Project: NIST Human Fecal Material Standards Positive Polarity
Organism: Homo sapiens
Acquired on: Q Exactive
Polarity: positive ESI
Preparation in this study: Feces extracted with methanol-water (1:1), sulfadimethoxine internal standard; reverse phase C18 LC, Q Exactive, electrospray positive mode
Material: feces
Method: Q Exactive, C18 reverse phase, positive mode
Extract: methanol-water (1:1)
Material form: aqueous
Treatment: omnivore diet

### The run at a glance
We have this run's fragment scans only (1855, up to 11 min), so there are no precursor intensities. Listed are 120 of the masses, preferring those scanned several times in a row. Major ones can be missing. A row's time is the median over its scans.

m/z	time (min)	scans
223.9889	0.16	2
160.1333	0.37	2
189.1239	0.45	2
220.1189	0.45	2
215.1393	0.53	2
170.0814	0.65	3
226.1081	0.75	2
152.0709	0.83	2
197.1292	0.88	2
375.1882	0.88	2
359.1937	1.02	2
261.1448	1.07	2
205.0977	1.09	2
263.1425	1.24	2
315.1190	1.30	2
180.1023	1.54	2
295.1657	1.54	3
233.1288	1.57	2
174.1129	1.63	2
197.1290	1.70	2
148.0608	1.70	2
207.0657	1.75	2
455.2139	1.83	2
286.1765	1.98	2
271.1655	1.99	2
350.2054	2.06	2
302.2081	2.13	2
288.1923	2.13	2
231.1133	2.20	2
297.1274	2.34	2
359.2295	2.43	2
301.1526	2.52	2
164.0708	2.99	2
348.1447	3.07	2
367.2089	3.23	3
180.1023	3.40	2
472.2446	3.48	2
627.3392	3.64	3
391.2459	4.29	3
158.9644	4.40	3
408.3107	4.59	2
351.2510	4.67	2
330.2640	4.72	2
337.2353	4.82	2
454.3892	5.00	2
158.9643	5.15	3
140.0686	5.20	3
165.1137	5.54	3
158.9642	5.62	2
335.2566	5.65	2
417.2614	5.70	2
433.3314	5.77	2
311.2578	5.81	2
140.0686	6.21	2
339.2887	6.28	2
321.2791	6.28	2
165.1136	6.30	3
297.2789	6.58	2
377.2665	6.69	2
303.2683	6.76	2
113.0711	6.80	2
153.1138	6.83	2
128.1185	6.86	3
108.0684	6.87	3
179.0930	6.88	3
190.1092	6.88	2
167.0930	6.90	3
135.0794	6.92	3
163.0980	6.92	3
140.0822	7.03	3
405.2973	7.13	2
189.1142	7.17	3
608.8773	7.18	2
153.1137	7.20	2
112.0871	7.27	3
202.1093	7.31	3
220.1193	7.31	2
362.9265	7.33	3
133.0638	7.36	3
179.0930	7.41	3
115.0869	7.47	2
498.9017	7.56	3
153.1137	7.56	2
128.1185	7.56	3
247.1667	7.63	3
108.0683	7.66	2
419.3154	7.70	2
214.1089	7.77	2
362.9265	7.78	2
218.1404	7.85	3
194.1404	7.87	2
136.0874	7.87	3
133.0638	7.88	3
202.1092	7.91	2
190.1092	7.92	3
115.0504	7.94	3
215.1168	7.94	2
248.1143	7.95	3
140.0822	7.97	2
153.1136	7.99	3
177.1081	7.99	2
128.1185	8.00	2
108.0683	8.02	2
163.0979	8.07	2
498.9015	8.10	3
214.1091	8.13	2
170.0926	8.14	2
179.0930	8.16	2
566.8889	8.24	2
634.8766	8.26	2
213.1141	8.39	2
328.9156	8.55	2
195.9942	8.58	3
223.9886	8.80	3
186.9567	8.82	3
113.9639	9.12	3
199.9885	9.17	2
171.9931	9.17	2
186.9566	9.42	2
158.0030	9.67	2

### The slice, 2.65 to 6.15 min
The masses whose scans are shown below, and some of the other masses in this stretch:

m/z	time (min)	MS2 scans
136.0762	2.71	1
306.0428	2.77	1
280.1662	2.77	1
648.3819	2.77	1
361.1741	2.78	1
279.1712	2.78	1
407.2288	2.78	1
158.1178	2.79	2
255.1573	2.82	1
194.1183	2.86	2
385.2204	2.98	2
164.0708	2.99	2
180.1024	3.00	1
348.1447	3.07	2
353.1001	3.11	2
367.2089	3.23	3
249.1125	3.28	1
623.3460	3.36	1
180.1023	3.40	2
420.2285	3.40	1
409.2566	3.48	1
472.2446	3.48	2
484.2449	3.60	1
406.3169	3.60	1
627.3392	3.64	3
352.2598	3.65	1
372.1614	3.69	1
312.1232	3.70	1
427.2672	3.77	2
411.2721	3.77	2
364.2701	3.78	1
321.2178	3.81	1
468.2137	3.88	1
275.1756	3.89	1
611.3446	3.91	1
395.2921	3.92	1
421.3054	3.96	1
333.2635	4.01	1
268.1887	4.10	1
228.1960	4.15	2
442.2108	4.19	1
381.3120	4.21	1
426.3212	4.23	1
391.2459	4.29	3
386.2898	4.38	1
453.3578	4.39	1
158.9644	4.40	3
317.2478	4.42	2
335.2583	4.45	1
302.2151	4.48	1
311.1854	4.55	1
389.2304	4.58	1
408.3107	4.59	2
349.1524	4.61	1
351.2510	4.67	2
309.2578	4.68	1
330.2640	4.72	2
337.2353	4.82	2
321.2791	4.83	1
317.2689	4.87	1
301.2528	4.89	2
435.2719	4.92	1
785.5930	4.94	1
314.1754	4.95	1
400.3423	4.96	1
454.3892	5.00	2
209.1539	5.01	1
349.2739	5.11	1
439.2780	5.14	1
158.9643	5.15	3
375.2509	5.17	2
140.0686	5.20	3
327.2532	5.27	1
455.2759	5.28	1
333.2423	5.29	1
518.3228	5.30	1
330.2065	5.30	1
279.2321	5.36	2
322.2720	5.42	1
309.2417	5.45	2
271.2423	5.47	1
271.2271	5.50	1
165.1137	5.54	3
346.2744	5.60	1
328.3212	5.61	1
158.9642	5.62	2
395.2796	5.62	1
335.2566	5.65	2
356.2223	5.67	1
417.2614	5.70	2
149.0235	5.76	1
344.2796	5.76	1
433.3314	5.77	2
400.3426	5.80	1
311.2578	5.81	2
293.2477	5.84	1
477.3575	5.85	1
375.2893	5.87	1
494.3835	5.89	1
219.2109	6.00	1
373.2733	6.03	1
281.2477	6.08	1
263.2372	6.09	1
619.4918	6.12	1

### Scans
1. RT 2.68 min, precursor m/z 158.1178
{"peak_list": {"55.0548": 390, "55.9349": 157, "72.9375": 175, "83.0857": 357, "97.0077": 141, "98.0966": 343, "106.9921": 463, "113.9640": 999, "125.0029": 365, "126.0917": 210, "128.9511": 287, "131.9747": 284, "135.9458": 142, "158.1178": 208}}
Likely formula C8H15NO2 ([M+H]+, ion C8H16NO2+). Much of the strong signal is not assigned to this ion.

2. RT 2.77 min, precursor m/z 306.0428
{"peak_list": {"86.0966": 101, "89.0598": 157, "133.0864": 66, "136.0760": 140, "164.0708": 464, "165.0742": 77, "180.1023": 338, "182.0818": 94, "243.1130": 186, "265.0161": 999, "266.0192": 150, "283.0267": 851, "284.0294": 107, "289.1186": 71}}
Fragments with one fitting formula: 136.0760 C8H10NO+, 89.0598 C4H9O2+, 86.0966 C5H12N+. Possible markers: 89.0598 (polyethylene glycol unit).

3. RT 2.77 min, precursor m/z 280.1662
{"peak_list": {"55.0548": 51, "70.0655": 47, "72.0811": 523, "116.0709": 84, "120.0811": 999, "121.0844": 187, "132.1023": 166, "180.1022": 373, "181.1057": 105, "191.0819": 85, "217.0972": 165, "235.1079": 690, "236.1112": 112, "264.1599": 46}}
Candidate ion formulas, none certain: C14H22N3O3+ 0.53. Top candidate: [M+H]+ of C14H21N3O3. If C14H22N3O3+: fragment formulas: 235.1079 C12H15N2O3+, 217.0972 C12H13N2O2+, 191.0819 C10H11N2O2+, 180.1022 C10H14NO2+, 132.1023 C6H14NO2+, 120.0811 C8H10N+, 116.0709 C5H10NO2+, 72.0811 C4H10N+, 70.0655 C4H8N+, 55.0548 C4H7+. Precursor loses C2H7N to 235.1079.

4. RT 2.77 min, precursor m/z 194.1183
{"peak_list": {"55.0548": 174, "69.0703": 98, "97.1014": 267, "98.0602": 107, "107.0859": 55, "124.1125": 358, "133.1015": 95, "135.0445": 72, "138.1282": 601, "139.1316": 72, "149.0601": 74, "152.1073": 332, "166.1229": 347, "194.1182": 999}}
Tentative composition C11H16NO2+. A better scan would help confirm this. Confidence 0.77.
Fragment ions:
- 55.0548 = C4H7+
- 69.0703 = C5H9+
- 97.1014 = C7H13+ loss of C4H3NO2
- 98.0602 = C5H8NO+ loss of C6H8O
- 107.0859 = C8H11+ loss of C3H5NO2
- 124.1125 = C8H14N+ loss of C3H2O2
- 133.1015 = C10H13+ loss of CH3NO2
- 135.0445 = C8H7O2+ loss of C3H9N
- 138.1282 = C9H16N+ loss of C2O2
- 149.0601 = C9H9O2+ loss of C2H7N
- 152.1073 = C9H14NO+ loss of C2H2O
- 166.1229 = C10H16NO+ loss of CO
- 194.1182 = C11H16NO2+ precursor

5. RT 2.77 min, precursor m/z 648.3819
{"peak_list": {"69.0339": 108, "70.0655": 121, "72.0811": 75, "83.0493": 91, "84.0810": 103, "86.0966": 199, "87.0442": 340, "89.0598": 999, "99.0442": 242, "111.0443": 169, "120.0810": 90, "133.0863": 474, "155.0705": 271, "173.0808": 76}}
Likely formula C28H54O15 ([M+NH4]+, ion C28H58NO15+). Confidence 0.82.
Fragment ions:
- 69.0339 = C4H5O+
- 83.0493 = C5H7O+
- 87.0442 = C4H7O2+
- 89.0598 = C4H9O2+
- 99.0442 = C5H7O2+
- 111.0443 = C6H7O2+
- 133.0863 = C6H13O3+
- 155.0705 = C8H11O3+
- 173.0808 = C8H13O4+

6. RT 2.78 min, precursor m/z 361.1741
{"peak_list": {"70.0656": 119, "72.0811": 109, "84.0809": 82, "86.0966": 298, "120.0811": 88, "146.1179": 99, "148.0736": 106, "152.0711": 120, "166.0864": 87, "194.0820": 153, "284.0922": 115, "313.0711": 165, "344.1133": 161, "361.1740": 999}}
Fragments with one fitting formula: 152.0711 C8H10NO2+, 146.1179 C7H16NO2+, 120.0811 C8H10N+, 86.0966 C5H12N+, 84.0809 C5H10N+, 72.0811 C4H10N+, 70.0656 C4H8N+. Possible markers: 120.0811 (phenylalanine immonium), 86.0966 (leucine or isoleucine immonium), 84.0809 (lysine or pipecolate immonium).

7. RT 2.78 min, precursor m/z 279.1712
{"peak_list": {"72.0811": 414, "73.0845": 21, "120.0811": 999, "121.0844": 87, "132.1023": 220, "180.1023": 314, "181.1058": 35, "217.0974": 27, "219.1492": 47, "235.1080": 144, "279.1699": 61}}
Likely formula C15H22N2O3 ([M+H]+, ion C15H23N2O3+). Confidence 0.99.
Fragment ions:
- 72.0811 = C4H10N+
- 120.0811 = C8H10N+
- 132.1023 = C6H14NO2+
- 180.1023 = C10H14NO2+ loss of C5H9NO
- 219.1492 = C13H19N2O+ loss of C2H4O2
- 235.1080 = C12H15N2O3+ loss of C3H8
- 279.1699 = C15H23N2O3+ precursor
Possible structures for C15H22N2O3 [M+H]+ (probability):
- 0.20 COC(=O)C(Cc1ccccc1)NC(=O)C(N)C(C)C
- 0.80 not listed

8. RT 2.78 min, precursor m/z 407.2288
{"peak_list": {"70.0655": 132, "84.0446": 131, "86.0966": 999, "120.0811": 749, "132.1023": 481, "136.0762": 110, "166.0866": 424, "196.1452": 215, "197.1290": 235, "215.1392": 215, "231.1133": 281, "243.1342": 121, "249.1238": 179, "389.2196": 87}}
Tentatively Gln-Leu-Phe, CC(C)CC(NC(=O)C(N)CCC(N)=O)C(=O)NC(Cc1ccccc1)C(=O)O or a related isomer (C20H30N4O5, [M+H]+). Confidence 0.52.
Fragment ions:
- 70.0655 = C4H8N+
- 84.0446 = C4H6NO+
- 86.0966 = C5H12N+
- 120.0811 = C8H10N+
- 132.1023 = C6H14NO2+
- 136.0762 = C8H10NO+
- 166.0866 = C9H12NO2+
- 196.1452 = C10H18N3O+
- 197.1290 = C10H17N2O2+
- 215.1392 = C10H19N2O3+
- 231.1133 = C13H15N2O2+
- 243.1342 = C11H19N2O4+
- 249.1238 = C13H17N2O3+
- 389.2196 = C20H29N4O4+ loss of H2O

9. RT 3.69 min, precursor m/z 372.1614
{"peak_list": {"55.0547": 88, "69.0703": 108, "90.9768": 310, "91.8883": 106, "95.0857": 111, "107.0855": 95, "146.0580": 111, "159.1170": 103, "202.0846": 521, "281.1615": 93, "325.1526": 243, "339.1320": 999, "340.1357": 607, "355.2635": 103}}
Precursor loses CH4O to 340.1357. Fragments with one fitting formula: 159.1170 C12H15+, 107.0855 C8H11+, 95.0857 C7H11+, 69.0703 C5H9+, 55.0547 C4H7+.

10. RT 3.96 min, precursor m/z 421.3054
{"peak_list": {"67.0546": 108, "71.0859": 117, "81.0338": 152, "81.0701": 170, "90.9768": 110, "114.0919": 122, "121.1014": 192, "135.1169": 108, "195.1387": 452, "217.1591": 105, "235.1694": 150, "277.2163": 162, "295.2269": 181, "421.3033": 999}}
Candidate ion formulas, none certain: C24H41N2O4+ 0.31. Fragments with one fitting formula: 135.1169 C10H15+, 121.1014 C9H13+, 114.0919 C6H12NO+, 81.0701 C6H9+, 81.0338 C5H5O+, 71.0859 C5H11+, 67.0546 C5H7+.

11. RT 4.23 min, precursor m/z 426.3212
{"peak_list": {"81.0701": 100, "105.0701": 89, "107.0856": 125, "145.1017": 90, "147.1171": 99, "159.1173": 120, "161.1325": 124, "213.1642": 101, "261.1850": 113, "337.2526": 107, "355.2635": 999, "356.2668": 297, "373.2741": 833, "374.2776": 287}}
Composition C24H44NO5+; not identified further. Confidence 1.00. Class: Steroids and steroid derivatives.
Fragment ions:
- 81.0701 = C6H9+
- 105.0701 = C8H9+
- 107.0856 = C8H11+
- 145.1017 = C11H13+
- 147.1171 = C11H15+
- 159.1173 = C12H15+
- 161.1325 = C12H17+
- 213.1642 = C16H21+
- 337.2526 = C24H33O+
- 355.2635 = C24H35O2+
- 373.2741 = C24H37O3+ loss of 2 H2O + NH3

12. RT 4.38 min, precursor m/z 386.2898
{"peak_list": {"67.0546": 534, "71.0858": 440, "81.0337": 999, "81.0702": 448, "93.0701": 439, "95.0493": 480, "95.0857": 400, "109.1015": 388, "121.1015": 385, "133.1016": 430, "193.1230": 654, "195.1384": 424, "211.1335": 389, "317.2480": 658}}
Likely formula C21H36O5 ([M+NH4]+, ion C21H40NO5+). Confidence 0.93.
Fragment ions:
- 67.0546 = C5H7+
- 71.0858 = C5H11+
- 81.0337 = C5H5O+
- 81.0702 = C6H9+
- 93.0701 = C7H9+
- 95.0493 = C6H7O+
- 95.0857 = C7H11+
- 109.1015 = C8H13+
- 121.1015 = C9H13+
- 133.1016 = C10H13+
- 193.1230 = C12H17O2+
- 195.1384 = C12H19O2+
- 211.1335 = C12H19O3+

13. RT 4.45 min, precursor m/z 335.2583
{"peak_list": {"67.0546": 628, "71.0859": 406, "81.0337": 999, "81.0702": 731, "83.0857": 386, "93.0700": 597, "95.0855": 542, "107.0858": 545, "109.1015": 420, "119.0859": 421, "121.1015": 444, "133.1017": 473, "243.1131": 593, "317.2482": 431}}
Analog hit: FA 18:3;O | [M+H-H2O]+ | delta +58.0419 | +C3H6O. 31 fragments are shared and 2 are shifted. Ion formula C21H35O3+. Treat the relationship as a lead only.
Fragment ions:
- 67.0546 = C5H7+
- 71.0859 = C5H11+
- 81.0337 = C5H5O+
- 81.0702 = C6H9+
- 83.0857 = C6H11+
- 93.0700 = C7H9+
- 95.0855 = C7H11+
- 107.0858 = C8H11+
- 109.1015 = C8H13+
- 119.0859 = C9H11+
- 121.1015 = C9H13+
- 133.1017 = C10H13+

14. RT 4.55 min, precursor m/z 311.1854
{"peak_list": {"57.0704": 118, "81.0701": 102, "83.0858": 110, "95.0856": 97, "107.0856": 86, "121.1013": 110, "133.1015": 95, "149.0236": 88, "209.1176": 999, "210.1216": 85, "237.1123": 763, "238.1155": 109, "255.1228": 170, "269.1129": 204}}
Tentative composition C17H27O5+. Confidence 0.88.
Fragment ions:
- 57.0704 = C4H9+
- 81.0701 = C6H9+
- 83.0858 = C6H11+
- 95.0856 = C7H11+
- 107.0856 = C8H11+
- 121.1013 = C9H13+
- 133.1015 = C10H13+
- 149.0236 = C8H5O3+
- 209.1176 = C12H17O3+
- 237.1123 = C13H17O4+ loss of C4H10O
- 255.1228 = C13H19O5+ loss of C4H8

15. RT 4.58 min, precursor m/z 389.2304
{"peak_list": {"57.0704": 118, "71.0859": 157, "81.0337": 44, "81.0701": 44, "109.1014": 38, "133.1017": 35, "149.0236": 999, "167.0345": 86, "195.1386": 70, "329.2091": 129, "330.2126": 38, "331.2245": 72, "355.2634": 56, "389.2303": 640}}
Likely formula C21H34O5 ([M+Na]+, ion C21H34NaO5+). Confidence 0.97.
Fragment ions:
- 57.0704 = C4H9+
- 71.0859 = C5H11+
- 81.0337 = C5H5O+
- 81.0701 = C6H9+
- 149.0236 = C8H5O3+
- 167.0345 = C8H7O4+
- 195.1386 = C12H19O2+
- 329.2091 = C19H30NaO3+ loss of C2H4O2
- 331.2245 = C19H32NaO3+ loss of C2H2O2
- 389.2303 = C21H34NaO5+ precursor

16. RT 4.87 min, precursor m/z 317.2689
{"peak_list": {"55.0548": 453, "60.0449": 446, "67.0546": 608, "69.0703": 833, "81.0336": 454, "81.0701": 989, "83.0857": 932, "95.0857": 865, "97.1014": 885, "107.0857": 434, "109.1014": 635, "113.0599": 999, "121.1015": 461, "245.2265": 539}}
Likely formula C18H36O4 ([M+H]+, ion C18H37O4+). Confidence 0.95. Class: Fatty Acyls.
Fragment ions:
- 55.0548 = C4H7+
- 67.0546 = C5H7+
- 69.0703 = C5H9+
- 81.0336 = C5H5O+
- 81.0701 = C6H9+
- 83.0857 = C6H11+
- 95.0857 = C7H11+
- 97.1014 = C7H13+
- 107.0857 = C8H11+
- 109.1014 = C8H13+
- 113.0599 = C6H9O2+
- 121.1015 = C9H13+
- 245.2265 = C18H29+

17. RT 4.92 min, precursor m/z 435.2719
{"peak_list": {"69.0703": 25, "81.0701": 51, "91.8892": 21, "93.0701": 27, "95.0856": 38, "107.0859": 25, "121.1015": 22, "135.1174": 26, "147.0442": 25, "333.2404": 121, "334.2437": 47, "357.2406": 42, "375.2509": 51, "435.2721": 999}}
Likely formula C23H40O6 ([M+Na]+, ion C23H40NaO6+). Confidence 0.93.
Fragment ions:
- 69.0703 = C5H9+
- 81.0701 = C6H9+
- 93.0701 = C7H9+
- 95.0856 = C7H11+
- 107.0859 = C8H11+
- 121.1015 = C9H13+
- 135.1174 = C10H15+
- 147.0442 = C9H7O2+
- 333.2404 = C19H34NaO3+
- 357.2406 = C21H34NaO3+ loss of C2H6O3
- 375.2509 = C21H36NaO4+ loss of C2H4O2
- 435.2721 = C23H40NaO6+ precursor

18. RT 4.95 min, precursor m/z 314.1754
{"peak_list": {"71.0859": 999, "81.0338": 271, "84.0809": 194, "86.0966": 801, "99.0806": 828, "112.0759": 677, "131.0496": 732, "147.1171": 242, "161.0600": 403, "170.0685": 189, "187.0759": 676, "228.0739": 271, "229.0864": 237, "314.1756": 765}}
Candidate ion formulas, none certain: C19H24NO3+ 0.83. If C19H24NO3+: assigned product ions: 229.0864 C14H13O3+, 187.0759 C12H11O2+, 161.0600 C10H9O2+, 147.1171 C11H15+, 131.0496 C9H7O+, 112.0759 C6H10NO+, 99.0806 C6H11O+, 86.0966 C5H12N+, 84.0809 C5H10N+, 81.0338 C5H5O+, 71.0859 C5H11+.

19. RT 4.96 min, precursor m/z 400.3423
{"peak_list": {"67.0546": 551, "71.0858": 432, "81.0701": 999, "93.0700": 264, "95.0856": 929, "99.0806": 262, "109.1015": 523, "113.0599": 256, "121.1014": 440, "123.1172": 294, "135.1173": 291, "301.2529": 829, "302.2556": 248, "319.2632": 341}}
Composition C23H46NO4+; not identified further. Confidence 0.98.
Fragment ions:
- 67.0546 = C5H7+
- 71.0858 = C5H11+
- 81.0701 = C6H9+
- 93.0700 = C7H9+
- 95.0856 = C7H11+
- 99.0806 = C6H11O+
- 109.1015 = C8H13+
- 113.0599 = C6H9O2+
- 121.1014 = C9H13+
- 123.1172 = C9H15+
- 135.1173 = C10H15+
- 301.2529 = C21H33O+
- 319.2632 = C21H35O2+

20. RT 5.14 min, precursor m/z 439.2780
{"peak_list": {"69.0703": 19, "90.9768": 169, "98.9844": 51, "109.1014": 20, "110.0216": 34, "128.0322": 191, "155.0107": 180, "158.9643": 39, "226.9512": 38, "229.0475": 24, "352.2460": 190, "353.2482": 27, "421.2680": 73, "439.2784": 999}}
Likely formula C21H40N2O6 ([M+Na]+, ion C21H40N2NaO6+). Confidence 0.96.
Fragment ions:
- 69.0703 = C5H9+
- 109.1014 = C8H13+
- 110.0216 = C3H5NNaO2+
- 128.0322 = C3H7NNaO3+
- 352.2460 = C18H35NNaO4+ loss of C3H5NO2
- 421.2680 = C21H38N2NaO5+ loss of H2O
- 439.2784 = C21H40N2NaO6+ precursor

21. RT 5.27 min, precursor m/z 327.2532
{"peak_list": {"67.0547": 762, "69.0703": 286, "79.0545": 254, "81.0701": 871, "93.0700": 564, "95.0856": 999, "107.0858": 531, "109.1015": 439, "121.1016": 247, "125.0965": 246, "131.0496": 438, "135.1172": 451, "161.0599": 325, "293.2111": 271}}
Likely formula C19H34O4 ([M+H]+, ion C19H35O4+). Confidence 0.79.
Fragment ions:
- 67.0547 = C5H7+
- 69.0703 = C5H9+
- 79.0545 = C6H7+
- 81.0701 = C6H9+
- 93.0700 = C7H9+
- 95.0856 = C7H11+
- 107.0858 = C8H11+
- 109.1015 = C8H13+
- 121.1016 = C9H13+
- 125.0965 = C8H13O+
- 131.0496 = C9H7O+
- 135.1172 = C10H15+
- 293.2111 = C18H29O3+

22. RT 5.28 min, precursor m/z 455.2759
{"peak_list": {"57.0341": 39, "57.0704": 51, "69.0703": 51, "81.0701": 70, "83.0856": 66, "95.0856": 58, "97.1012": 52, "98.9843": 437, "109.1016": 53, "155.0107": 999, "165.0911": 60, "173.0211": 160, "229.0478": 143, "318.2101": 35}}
Likely formula C21H43O8P ([M+H]+, ion C21H44O8P+). Confidence 0.95.
Fragment ions:
- 57.0704 = C4H9+
- 69.0703 = C5H9+
- 81.0701 = C6H9+
- 83.0856 = C6H11+
- 95.0856 = C7H11+
- 97.1012 = C7H13+
- 98.9843 = H4O4P+
- 109.1016 = C8H13+
- 155.0107 = C3H8O5P+
- 165.0911 = C10H13O2+
- 173.0211 = C3H10O6P+
- 229.0478 = C6H14O7P+

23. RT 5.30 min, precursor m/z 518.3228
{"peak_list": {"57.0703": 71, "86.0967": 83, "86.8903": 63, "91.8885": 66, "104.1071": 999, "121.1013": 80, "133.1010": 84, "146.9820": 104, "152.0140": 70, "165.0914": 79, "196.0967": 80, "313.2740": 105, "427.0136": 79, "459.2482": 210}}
Tentative: LPC 16:0 (C24H50NO7P, [M+Na]+).
Fragment ions:
- 57.0703 = C4H9+
- 86.0967 = C5H12N+
- 104.1071 = C5H14NO+
- 146.9820 = C2H5NaO4P+
- 313.2740 = C19H37O3+
- 459.2482 = C21H41NaO7P+ loss of C3H9N

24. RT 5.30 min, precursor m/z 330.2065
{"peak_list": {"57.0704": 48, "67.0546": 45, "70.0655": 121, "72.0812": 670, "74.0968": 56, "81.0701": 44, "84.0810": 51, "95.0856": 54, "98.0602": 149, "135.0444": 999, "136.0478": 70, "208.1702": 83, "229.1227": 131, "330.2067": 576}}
Composition C20H28NO3+; not identified further. Confidence 1.00.
Fragment ions:
- 57.0704 = C4H9+
- 67.0546 = C5H7+
- 70.0655 = C4H8N+
- 72.0812 = C4H10N+
- 74.0968 = C4H12N+
- 81.0701 = C6H9+
- 84.0810 = C5H10N+
- 95.0856 = C7H11+
- 98.0602 = C5H8NO+
- 135.0444 = C8H7O2+
- 208.1702 = C13H22NO+
- 229.1227 = C15H17O2+
- 330.2067 = C20H28NO3+ precursor

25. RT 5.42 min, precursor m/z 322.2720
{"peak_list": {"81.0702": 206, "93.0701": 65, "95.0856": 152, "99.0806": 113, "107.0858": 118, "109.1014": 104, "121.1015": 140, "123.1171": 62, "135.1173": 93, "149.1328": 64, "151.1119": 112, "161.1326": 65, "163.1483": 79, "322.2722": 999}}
Composition C18H37NNaO2+; not identified further. Another ion of the same compound would help confirm this. Confidence 0.94.
Fragment ions:
- 81.0702 = C6H9+
- 93.0701 = C7H9+
- 95.0856 = C7H11+
- 99.0806 = C6H11O+
- 107.0858 = C8H11+
- 109.1014 = C8H13+
- 121.1015 = C9H13+
- 123.1171 = C9H15+
- 135.1173 = C10H15+
- 149.1328 = C11H17+
- 151.1119 = C10H15O+
- 161.1326 = C12H17+
- 163.1483 = C12H19+
- 322.2722 = C18H37NNaO2+ precursor

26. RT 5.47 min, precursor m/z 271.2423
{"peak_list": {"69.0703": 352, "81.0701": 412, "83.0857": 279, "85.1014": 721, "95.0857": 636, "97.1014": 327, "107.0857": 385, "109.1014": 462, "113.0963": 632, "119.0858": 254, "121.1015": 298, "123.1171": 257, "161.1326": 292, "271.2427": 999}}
Composition C20H31+; not identified further. Confidence 1.00.
Fragment ions:
- 69.0703 = C5H9+
- 81.0701 = C6H9+
- 83.0857 = C6H11+
- 85.1014 = C6H13+
- 95.0857 = C7H11+
- 97.1014 = C7H13+
- 107.0857 = C8H11+
- 109.1014 = C8H13+
- 119.0858 = C9H11+
- 121.1015 = C9H13+
- 123.1171 = C9H15+
- 161.1326 = C12H17+
- 271.2427 = C20H31+ precursor

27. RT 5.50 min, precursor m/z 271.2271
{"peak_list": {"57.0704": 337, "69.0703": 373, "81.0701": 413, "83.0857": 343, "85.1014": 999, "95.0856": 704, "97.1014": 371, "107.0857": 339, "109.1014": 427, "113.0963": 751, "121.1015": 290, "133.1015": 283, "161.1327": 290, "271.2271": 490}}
Likely formula C16H30O3 ([M+H]+, ion C16H31O3+). Confidence 0.95. Class: Fatty Acyls.
Fragment ions:
- 57.0704 = C4H9+
- 69.0703 = C5H9+
- 81.0701 = C6H9+
- 83.0857 = C6H11+
- 85.1014 = C6H13+
- 95.0856 = C7H11+
- 97.1014 = C7H13+
- 107.0857 = C8H11+
- 109.1014 = C8H13+
- 113.0963 = C7H13O+
- 121.1015 = C9H13+
- 133.1015 = C10H13+
- 271.2271 = C16H31O3+ precursor

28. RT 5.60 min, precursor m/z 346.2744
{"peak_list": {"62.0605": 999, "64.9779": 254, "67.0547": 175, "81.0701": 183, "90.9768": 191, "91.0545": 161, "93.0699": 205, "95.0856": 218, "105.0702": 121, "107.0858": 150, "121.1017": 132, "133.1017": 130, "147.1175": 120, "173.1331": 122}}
N-acylethanolamine; NAE 20:5; C22H35NO2; [M+H]+.
Fragment ions:
- 62.0605 = C2H8NO+
- 67.0547 = C5H7+
- 81.0701 = C6H9+
- 91.0545 = C7H7+
- 93.0699 = C7H9+
- 95.0856 = C7H11+
- 105.0702 = C8H9+
- 107.0858 = C8H11+
- 121.1017 = C9H13+
- 133.1017 = C10H13+
- 147.1175 = C11H15+
- 173.1331 = C13H17+

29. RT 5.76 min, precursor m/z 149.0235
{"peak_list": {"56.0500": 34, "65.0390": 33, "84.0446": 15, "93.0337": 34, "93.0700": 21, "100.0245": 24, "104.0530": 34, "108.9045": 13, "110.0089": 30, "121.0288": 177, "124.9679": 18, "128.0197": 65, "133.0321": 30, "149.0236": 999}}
Composition C8H5O3+; not identified further. Confidence 1.00.
Fragment ions:
- 65.0390 = C5H5+ loss of C3O3
- 93.0337 = C6H5O+ loss of C2O2
- 121.0288 = C7H5O2+ loss of CO
- 149.0236 = C8H5O3+ precursor

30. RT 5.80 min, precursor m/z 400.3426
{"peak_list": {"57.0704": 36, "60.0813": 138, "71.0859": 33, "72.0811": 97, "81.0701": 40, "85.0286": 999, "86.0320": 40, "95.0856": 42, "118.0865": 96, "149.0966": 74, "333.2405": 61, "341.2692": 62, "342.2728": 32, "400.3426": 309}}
[M+H]+ of CAR 16:0, C23H45NO4 (rule-based lipid annotation).
Fragment ions:
- 60.0813 = C3H10N+
- 72.0811 = C4H10N+
- 85.0286 = C4H5O2+
- 95.0856 = C7H11+
- 118.0865 = C5H12NO2+
- 149.0966 = C10H13O+
- 341.2692 = C20H37O4+ loss of C3H9N
- 400.3426 = C23H46NO4+ precursor

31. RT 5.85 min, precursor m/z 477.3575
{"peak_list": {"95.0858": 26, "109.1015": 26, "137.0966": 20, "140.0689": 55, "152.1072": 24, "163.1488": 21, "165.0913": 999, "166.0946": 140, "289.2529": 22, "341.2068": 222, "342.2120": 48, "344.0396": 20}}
Likely formula C29H48O5 ([M+H]+, ion C29H49O5+). Confidence 0.94. Class: Prenol lipids.
Fragment ions:
- 165.0913 = C10H13O2+
Possible structures for C29H48O5 [M+H]+ (probability):
- 0.15 Cc1c(C)c2c(c(C)c1O)CCC(C)(CCCC(C)CCCC(C)(O)CCCC(C)C(=O)O)O2 (in silico)
- 0.07 CC1=C(C)C(=O)C(CCC(C)(O)CCCC(C)CCCC(C)CCCC(C)C(=O)O)=C(C)C1=O
- 0.78 not listed

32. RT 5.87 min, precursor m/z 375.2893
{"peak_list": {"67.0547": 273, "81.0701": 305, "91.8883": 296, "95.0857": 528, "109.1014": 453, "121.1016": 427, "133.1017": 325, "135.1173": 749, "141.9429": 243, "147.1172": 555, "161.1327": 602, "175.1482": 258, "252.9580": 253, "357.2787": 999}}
Composition C24H39O3+; not identified further. Confidence 1.00. Class: Steroids and steroid derivatives.
Fragment ions:
- 67.0547 = C5H7+
- 81.0701 = C6H9+
- 95.0857 = C7H11+
- 109.1014 = C8H13+
- 121.1016 = C9H13+
- 133.1017 = C10H13+
- 135.1173 = C10H15+
- 147.1172 = C11H15+
- 161.1327 = C12H17+
- 175.1482 = C13H19+
- 357.2787 = C24H37O2+ loss of H2O

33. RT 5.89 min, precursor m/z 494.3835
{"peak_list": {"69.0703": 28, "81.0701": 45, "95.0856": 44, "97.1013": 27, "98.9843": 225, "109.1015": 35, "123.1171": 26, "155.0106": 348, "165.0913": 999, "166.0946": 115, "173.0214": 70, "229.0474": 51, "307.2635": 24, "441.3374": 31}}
Elutes with scan 31, and together they fit one molecule, C29H48O5, as [M+H]+ there and [M+NH4]+ here. That would make the ion C29H52NO5+.
Fragment ions:
- 81.0701 = C6H9+
- 95.0856 = C7H11+
- 165.0913 = C10H13O2+
Possible structures for C29H48O5 [M+NH4]+ (probability):
- 0.15 Cc1c(C)c2c(c(C)c1O)CCC(C)(CCCC(C)CCCC(C)(O)CCCC(C)C(=O)O)O2 (in silico)
- 0.85 not listed

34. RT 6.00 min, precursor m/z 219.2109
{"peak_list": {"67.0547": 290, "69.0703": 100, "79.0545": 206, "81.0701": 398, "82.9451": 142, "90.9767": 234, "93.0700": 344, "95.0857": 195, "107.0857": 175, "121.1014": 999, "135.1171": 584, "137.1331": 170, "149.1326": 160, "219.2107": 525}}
Composition C16H27+; not identified further. Confidence 1.00.
Fragment ions:
- 67.0547 = C5H7+
- 69.0703 = C5H9+
- 79.0545 = C6H7+
- 81.0701 = C6H9+
- 93.0700 = C7H9+
- 95.0857 = C7H11+
- 107.0857 = C8H11+
- 121.1014 = C9H13+ loss of C7H14
- 135.1171 = C10H15+ loss of C6H12
- 137.1331 = C10H17+ loss of C6H10
- 149.1326 = C11H17+ loss of C5H10
- 219.2107 = C16H27+ precursor

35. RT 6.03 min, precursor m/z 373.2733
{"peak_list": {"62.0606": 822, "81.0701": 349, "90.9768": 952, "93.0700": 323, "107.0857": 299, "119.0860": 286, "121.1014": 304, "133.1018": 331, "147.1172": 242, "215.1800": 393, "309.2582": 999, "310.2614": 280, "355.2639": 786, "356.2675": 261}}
Tentative composition C24H37O3+. Confidence 0.84.
Fragment ions:
- 81.0701 = C6H9+
- 93.0700 = C7H9+
- 107.0857 = C8H11+
- 119.0860 = C9H11+
- 121.1014 = C9H13+
- 133.1018 = C10H13+
- 147.1172 = C11H15+
- 215.1800 = C16H23+
- 309.2582 = C23H33+ loss of CH2O2 + H2O
- 355.2639 = C24H35O2+ loss of H2O
Possible structures (probability):
- 0.06 12-Ketolithocholic acid, CC(CCC(=O)O)C1CCC2C3CCC4CC(O)CCC4(C)C3CC(=O)C12C as [M+H-H2O]+
- 0.05 CC(CCC(=O)O)C1CCC2C3CCC4CC=CCC4(C)C3CC(=O)C12C as [M+H]+ (in silico)
- 0.89 not listed

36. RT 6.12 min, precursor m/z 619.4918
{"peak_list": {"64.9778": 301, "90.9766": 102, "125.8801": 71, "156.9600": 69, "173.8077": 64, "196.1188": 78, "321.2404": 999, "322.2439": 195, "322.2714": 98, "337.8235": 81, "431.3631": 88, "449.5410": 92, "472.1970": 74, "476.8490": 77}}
Likely formula C18H34O3 ([2M+Na]+, ion C36H68NaO6+). Another ion of the same compound would help confirm this. Confidence 0.78.
Fragment ions:
- 321.2404 = C18H34NaO3+

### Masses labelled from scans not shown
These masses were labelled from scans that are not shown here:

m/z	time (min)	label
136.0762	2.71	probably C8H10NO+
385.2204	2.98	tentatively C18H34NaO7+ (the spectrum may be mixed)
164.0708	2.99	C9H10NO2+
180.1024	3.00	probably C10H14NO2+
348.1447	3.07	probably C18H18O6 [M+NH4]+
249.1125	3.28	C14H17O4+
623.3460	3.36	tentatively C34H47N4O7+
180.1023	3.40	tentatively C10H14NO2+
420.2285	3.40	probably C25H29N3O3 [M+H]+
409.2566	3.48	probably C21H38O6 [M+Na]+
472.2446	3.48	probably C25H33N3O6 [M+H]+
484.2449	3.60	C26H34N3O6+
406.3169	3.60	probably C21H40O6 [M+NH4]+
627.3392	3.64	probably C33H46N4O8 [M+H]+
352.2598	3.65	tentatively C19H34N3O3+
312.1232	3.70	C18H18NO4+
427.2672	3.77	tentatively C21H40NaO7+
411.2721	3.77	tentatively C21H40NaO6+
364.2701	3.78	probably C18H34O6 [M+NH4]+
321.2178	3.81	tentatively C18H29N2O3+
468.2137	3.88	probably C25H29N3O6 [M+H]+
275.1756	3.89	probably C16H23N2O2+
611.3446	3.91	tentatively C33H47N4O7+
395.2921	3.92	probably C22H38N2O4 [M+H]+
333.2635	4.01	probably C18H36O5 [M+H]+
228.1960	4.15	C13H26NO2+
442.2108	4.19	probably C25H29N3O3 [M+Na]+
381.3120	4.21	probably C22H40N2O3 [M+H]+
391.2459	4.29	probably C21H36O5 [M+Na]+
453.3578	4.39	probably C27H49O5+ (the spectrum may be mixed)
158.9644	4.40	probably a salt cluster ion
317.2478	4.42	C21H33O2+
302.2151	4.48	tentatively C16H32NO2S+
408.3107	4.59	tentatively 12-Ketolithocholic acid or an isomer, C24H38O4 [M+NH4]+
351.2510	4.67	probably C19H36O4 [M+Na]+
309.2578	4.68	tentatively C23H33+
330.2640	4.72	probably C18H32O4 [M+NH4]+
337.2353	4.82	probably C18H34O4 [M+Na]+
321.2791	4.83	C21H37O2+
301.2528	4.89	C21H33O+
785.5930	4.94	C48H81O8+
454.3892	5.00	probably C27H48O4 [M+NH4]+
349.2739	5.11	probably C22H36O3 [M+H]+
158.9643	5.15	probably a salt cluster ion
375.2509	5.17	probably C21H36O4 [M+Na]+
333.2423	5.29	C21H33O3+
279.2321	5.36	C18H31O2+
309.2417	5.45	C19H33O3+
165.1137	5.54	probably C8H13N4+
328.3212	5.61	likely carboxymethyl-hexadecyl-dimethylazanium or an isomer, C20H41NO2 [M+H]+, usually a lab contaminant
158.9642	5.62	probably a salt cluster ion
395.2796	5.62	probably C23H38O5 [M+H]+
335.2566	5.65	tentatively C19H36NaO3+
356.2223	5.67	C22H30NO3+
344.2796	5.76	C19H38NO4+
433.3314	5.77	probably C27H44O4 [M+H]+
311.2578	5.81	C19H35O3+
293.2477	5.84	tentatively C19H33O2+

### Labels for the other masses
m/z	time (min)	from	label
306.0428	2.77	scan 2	unlabelled
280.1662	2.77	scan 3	unlabelled
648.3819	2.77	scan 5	probably C28H54O15 [M+NH4]+
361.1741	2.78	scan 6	unlabelled
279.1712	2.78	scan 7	probably C15H22N2O3 [M+H]+
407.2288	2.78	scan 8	tentatively Gln-Leu-Phe or an isomer, C20H30N4O5 [M+H]+
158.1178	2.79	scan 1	probably C8H15NO2 [M+H]+ (the spectrum may be mixed)
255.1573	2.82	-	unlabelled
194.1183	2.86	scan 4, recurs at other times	tentatively C11H16NO2+ (perhaps background, or a peak's tail)
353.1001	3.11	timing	probably [M+Na]+ of the molecule that gives 348.1447 (C18H18O6)
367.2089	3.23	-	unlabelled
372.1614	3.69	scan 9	unlabelled
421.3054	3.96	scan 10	unlabelled
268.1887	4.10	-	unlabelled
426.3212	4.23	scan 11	C24H44NO5+
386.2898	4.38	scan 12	probably C21H36O5 [M+NH4]+
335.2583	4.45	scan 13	C21H35O3+
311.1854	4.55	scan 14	tentatively C17H27O5+
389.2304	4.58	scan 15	probably C21H34O5 [M+Na]+
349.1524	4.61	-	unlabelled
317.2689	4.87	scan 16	probably C18H36O4 [M+H]+
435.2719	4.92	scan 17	probably C23H40O6 [M+Na]+
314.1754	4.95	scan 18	unlabelled
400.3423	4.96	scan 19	C23H46NO4+
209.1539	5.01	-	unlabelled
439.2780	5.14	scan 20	probably C21H40N2O6 [M+Na]+
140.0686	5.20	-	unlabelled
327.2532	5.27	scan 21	probably C19H34O4 [M+H]+
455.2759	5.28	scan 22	probably C21H43O8P [M+H]+
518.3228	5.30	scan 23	tentatively LPC 16:0 or an isomer, C24H50NO7P [M+Na]+
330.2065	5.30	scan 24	C20H28NO3+
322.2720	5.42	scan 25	probably C18H37NNaO2+
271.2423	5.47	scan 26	C20H31+
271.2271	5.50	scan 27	probably C16H30O3 [M+H]+
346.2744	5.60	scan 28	NAE 20:5, C22H35NO2 [M+H]+
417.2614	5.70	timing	probably [M+Na]+ of the molecule that gives 395.2796 (C23H38O5)
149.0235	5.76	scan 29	C8H5O3+
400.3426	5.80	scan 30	CAR 16:0, C23H45NO4 [M+H]+
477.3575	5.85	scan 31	probably C29H48O5 [M+H]+
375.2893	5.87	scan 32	C24H39O3+
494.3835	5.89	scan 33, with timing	probably [M+NH4]+ of the molecule that gives 477.3575 (C29H48O5)
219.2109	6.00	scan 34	C16H27+
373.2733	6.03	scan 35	tentatively C24H37O3+
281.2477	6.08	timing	probably [M+H-H2O]+ of the molecule that gives 619.4918 (C18H34O3)
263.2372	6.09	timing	probably [M+H-2H2O]+ of the molecule that gives 619.4918 (C18H34O3)
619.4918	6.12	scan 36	probably C18H34O3 [2M+Na]+

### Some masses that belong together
- At 3.07 min, 2 masses probably come from one molecule, C18H18O6: 348.1447 [M+NH4]+ and 353.1001 [M+Na]+.
- At 5.62 min, 2 masses probably come from one molecule, C23H38O5: 395.2796 [M+H]+ and 417.2614 [M+Na]+.
- At 5.85 min, 2 masses probably come from one molecule, C29H48O5: 477.3575 [M+H]+ and 494.3835 [M+NH4]+.
- At 6.12 min, 3 masses probably come from one molecule, C18H34O3: 619.4918 [2M+Na]+, 281.2477 [M+H-H2O]+ and 263.2372 [M+H-2H2O]+.